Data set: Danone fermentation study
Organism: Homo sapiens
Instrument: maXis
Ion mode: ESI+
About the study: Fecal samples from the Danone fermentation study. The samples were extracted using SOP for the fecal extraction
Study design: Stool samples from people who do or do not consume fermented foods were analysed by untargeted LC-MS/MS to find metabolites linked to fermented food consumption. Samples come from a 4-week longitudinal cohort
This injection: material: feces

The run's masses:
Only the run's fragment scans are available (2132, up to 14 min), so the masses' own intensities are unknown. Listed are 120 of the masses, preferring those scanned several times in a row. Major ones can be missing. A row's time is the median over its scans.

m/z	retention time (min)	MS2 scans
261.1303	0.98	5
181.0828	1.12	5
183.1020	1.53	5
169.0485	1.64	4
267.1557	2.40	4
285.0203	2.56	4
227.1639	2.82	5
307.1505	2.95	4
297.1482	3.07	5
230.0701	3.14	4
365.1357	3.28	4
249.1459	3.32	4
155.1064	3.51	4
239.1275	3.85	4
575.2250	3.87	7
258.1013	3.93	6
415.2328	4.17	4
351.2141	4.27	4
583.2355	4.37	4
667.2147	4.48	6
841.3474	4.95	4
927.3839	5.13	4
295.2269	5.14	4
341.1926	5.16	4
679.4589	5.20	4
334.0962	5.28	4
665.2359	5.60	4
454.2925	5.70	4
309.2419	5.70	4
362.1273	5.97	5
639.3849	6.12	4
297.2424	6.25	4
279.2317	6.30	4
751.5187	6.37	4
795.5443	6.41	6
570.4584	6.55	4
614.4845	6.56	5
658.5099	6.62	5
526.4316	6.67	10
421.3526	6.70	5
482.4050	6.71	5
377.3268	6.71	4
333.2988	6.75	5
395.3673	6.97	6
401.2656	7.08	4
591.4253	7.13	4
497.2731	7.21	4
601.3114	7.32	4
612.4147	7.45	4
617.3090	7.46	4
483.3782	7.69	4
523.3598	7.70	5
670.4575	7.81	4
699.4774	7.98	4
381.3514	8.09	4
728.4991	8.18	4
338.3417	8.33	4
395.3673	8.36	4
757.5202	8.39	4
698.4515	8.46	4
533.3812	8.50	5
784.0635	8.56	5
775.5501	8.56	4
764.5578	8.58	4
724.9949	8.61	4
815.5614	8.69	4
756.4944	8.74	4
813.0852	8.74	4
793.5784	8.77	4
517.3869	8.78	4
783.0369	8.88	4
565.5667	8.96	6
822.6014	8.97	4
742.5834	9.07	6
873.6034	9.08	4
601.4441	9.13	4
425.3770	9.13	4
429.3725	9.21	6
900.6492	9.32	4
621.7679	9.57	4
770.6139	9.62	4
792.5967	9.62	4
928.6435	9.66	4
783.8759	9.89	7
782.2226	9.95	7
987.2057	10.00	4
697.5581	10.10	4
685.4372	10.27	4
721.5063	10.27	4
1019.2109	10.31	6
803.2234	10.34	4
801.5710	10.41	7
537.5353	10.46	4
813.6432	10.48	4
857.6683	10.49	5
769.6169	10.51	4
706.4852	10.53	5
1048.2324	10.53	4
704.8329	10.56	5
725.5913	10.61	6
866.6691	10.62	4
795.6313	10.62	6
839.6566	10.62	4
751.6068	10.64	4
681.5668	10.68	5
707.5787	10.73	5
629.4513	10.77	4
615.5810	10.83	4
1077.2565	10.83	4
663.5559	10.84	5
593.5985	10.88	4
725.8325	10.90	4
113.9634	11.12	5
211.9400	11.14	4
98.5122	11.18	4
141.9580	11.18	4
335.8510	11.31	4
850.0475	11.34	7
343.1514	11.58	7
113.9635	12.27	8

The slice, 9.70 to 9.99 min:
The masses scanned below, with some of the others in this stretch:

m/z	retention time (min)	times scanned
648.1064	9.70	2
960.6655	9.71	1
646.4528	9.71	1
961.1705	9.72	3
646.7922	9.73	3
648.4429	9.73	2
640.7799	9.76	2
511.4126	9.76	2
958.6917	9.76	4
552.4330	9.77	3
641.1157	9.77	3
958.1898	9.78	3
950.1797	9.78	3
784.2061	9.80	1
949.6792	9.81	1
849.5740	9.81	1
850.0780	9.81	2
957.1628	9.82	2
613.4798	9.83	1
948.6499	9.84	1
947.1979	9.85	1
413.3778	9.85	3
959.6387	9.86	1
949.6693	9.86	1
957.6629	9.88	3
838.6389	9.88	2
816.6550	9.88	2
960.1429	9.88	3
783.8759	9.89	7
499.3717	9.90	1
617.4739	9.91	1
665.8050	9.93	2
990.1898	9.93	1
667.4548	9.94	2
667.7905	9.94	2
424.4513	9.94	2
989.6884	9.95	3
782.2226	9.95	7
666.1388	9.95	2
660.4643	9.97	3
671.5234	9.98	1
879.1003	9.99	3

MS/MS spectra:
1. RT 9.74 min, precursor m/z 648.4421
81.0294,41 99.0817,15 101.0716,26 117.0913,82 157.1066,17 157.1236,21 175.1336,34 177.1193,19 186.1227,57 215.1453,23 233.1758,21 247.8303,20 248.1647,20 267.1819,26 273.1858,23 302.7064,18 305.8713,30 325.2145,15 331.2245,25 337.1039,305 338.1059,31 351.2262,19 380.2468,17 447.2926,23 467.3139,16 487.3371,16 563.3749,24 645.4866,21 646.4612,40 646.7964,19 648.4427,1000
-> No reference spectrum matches. Formula: undetermined. Fragments with one fitting formula: 117.0913 C6H13O2+, 101.0716 C4H9N2O+.

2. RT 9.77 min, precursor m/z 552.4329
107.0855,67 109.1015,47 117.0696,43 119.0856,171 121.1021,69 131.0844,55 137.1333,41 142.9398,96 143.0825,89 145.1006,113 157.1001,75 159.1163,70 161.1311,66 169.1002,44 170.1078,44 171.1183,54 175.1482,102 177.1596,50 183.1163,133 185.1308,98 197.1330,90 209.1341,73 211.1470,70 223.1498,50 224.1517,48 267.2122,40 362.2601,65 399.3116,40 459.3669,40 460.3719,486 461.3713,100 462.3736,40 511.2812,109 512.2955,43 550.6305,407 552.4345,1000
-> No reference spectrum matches. Formula: undetermined. Mass differences fit C3H9NO2 to 461.3713. Fragments with one fitting formula: 169.1002 C13H13+, 159.1163 C12H15+, 157.1001 C12H13+, 145.1006 C11H13+, 131.0844 C10H11+, 119.0856 C9H11+, 117.0696 C9H9+, 109.1015 C8H13+, 107.0855 C8H11+.

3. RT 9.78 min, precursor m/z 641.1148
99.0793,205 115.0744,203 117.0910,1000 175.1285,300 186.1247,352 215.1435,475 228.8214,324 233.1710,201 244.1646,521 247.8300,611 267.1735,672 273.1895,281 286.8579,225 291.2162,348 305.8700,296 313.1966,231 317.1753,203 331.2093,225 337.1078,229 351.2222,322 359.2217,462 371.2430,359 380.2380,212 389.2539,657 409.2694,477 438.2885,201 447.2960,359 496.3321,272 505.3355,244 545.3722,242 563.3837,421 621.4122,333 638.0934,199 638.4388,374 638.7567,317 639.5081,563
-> Ion formula probably C30H25O16+. This scan alone may not settle the call. Much of the strong signal is not assigned to this ion.

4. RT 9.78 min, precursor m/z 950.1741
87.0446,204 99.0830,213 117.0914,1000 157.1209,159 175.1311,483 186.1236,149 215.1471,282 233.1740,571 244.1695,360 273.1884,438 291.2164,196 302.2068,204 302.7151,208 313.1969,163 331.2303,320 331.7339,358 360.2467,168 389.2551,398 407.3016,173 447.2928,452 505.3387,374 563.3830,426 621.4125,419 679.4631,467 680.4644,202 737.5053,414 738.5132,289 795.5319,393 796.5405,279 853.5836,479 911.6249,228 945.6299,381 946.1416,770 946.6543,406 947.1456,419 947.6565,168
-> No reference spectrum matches. Formula: undetermined. Fragments with one fitting formula: 117.0914 C6H13O2+, 87.0446 C4H7O2+.

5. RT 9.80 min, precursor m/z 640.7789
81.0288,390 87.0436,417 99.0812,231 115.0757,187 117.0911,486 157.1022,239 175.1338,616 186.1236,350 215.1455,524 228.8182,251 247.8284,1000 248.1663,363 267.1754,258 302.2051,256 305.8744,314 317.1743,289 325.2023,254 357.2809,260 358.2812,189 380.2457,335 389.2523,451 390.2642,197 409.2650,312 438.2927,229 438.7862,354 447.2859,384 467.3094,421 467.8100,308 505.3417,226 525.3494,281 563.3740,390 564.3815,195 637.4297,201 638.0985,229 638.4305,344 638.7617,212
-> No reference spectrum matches. Formula: undetermined. Fragments with one fitting formula: 117.0911 C6H13O2+, 115.0757 C6H11O2+, 99.0812 C6H11O+, 87.0436 C4H7O2+.

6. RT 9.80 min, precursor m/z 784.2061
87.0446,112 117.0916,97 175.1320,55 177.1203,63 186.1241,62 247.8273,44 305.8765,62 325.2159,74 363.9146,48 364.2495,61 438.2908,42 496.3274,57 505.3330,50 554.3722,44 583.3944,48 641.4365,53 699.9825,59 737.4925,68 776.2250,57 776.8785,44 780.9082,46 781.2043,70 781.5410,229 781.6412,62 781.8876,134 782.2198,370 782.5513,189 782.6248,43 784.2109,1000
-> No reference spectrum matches. Formula: undetermined. Fragments with one fitting formula: 117.0916 C6H13O2+, 87.0446 C4H7O2+.

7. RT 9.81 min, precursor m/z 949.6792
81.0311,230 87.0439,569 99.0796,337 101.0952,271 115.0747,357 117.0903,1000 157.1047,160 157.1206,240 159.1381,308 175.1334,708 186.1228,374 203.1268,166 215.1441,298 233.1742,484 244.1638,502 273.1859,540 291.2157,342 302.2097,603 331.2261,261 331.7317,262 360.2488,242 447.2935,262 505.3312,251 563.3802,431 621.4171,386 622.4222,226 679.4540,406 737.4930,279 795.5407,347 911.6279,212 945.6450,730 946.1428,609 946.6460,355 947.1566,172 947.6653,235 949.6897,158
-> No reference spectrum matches. Formula: undetermined. Fragments with one fitting formula: 159.1381 C9H19O2+, 87.0439 C4H7O2+.

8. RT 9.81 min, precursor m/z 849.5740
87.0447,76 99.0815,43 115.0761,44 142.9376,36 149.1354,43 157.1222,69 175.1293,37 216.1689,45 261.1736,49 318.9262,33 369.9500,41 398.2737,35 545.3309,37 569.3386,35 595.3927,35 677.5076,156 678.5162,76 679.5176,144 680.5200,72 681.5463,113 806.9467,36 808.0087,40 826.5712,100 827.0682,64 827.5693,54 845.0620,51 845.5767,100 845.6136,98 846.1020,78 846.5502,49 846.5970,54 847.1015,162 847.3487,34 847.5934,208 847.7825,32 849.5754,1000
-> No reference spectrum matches. Formula: undetermined. Fragments with one fitting formula: 157.1222 C9H17O2+, 115.0761 C6H11O2+, 87.0447 C4H7O2+.

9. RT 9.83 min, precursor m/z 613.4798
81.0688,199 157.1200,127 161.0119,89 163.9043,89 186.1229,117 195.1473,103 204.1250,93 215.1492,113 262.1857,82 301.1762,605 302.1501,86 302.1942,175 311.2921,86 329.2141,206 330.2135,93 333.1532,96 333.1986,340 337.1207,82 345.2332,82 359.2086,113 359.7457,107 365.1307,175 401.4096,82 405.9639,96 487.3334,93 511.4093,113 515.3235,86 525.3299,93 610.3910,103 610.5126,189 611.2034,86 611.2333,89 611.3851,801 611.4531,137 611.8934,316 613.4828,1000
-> Ion formula probably C39H65O5+. This scan alone may not settle the call. Much of the strong signal is not assigned to this ion.

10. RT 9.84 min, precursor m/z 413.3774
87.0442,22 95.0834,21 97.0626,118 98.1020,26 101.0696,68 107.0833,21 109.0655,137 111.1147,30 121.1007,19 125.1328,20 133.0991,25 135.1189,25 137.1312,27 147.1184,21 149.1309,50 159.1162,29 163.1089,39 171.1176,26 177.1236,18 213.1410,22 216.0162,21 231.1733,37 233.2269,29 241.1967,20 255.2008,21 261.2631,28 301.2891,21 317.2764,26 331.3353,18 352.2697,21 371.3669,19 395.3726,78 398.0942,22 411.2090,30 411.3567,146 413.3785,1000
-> Ion formula probably C29H49O+.

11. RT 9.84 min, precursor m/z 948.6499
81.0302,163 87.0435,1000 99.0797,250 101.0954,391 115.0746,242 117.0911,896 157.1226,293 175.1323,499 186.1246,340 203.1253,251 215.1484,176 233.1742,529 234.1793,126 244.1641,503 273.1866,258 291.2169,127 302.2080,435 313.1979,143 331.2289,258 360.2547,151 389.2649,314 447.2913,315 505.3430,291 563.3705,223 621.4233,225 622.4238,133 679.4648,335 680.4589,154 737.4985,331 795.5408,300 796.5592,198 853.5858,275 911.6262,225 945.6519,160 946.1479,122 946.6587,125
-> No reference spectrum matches. Formula: undetermined. Fragments with one fitting formula: 157.1226 C9H17O2+, 117.0911 C6H13O2+, 87.0435 C4H7O2+.

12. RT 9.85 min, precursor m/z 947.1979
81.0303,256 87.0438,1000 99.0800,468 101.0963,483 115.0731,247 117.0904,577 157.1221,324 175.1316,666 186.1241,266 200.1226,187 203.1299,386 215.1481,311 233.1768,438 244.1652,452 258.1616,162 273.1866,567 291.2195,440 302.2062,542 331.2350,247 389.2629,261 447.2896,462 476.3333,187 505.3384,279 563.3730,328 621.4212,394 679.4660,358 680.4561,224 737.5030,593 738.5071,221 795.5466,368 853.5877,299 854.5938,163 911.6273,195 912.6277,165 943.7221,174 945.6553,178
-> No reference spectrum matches. Formula: undetermined. Fragments with one fitting formula: 101.0963 C6H13O+, 87.0438 C4H7O2+.

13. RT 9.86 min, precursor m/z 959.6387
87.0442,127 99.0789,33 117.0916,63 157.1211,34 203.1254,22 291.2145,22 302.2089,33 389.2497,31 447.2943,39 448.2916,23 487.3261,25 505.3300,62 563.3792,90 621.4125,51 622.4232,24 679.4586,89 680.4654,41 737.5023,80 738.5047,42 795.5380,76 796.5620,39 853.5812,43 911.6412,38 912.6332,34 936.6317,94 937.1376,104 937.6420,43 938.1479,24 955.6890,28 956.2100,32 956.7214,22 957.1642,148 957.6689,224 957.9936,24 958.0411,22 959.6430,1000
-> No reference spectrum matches. Formula: undetermined. Fragments with one fitting formula: 117.0916 C6H13O2+, 87.0442 C4H7O2+.

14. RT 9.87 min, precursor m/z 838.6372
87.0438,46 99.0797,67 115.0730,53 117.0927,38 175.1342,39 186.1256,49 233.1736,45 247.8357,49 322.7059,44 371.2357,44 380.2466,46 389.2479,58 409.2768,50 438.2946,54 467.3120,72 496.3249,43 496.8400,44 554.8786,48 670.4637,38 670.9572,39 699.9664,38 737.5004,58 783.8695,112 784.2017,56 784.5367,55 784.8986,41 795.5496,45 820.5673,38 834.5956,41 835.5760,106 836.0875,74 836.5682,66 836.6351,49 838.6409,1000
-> The ion is C46H89NNaO10+. This ion alone may not settle the call.

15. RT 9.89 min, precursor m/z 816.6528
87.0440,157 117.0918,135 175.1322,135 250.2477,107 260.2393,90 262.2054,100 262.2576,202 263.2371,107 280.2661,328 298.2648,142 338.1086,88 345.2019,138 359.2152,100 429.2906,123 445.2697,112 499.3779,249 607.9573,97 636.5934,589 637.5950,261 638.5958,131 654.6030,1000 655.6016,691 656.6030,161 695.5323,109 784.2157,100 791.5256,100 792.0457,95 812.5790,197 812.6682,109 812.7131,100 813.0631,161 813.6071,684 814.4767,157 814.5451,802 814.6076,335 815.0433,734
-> Ion formula probably C46H90NO10+. This scan alone may not settle the call.

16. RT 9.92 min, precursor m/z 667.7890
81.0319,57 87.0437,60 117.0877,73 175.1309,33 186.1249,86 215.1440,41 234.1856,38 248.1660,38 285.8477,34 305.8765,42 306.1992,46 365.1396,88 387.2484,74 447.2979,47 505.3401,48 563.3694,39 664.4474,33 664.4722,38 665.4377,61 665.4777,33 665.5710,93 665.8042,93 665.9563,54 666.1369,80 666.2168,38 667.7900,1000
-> Reads as inorganic or metal-containing ion. This scan alone may not settle the call. Estimated probability 0.78.

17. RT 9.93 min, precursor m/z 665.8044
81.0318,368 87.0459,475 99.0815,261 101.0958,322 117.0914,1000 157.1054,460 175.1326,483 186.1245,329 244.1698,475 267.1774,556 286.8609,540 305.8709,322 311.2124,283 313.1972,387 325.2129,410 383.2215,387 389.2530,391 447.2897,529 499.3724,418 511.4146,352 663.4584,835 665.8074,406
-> Reads as inorganic or metal-containing ion. This scan alone may not settle the call. Estimated probability 0.78.

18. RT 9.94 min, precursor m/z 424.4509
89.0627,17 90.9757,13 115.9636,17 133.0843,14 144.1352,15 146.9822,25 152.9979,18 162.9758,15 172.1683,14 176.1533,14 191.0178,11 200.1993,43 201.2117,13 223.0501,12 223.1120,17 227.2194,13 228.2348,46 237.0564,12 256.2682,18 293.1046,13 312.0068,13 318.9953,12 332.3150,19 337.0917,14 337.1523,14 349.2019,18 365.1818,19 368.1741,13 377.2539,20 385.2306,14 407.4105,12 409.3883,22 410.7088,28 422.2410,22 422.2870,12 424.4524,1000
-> Ion formula probably C28H58NO+. This scan alone may not settle the call.

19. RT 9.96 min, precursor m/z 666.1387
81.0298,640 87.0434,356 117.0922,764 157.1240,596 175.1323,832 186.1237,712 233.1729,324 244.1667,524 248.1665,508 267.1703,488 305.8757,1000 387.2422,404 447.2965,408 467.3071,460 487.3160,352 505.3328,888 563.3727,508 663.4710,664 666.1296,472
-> Reads as inorganic or metal-containing ion. This scan alone may not settle the call. Estimated probability 0.78.

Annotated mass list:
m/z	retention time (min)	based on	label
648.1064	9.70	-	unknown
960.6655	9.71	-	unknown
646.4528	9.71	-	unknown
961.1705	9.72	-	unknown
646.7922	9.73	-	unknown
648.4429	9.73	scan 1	unknown
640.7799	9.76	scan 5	unknown
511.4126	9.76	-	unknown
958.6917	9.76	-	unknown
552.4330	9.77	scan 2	unknown
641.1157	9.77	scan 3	tentatively C30H25O16+ (the spectrum may be mixed)
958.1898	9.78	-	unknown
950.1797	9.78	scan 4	unknown
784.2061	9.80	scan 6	unknown
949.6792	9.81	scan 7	unknown
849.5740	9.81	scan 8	unknown
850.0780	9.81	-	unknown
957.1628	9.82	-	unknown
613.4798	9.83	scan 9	tentatively C39H65O5+ (the spectrum may be mixed)
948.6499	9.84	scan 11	unknown
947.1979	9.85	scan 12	unknown
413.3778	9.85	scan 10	tentatively C29H49O+
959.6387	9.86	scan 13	unknown
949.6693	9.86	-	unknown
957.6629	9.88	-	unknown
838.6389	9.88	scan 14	probably C46H89NNaO10+
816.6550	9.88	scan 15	tentatively C46H90NO10+
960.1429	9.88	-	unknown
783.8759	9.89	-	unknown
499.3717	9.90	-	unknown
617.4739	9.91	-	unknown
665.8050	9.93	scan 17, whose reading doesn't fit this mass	unknown
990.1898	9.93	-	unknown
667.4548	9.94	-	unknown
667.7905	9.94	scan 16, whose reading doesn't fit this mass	unknown
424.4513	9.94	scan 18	tentatively C28H58NO+
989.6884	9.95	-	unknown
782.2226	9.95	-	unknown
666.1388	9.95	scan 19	probably an inorganic or metal-containing ion
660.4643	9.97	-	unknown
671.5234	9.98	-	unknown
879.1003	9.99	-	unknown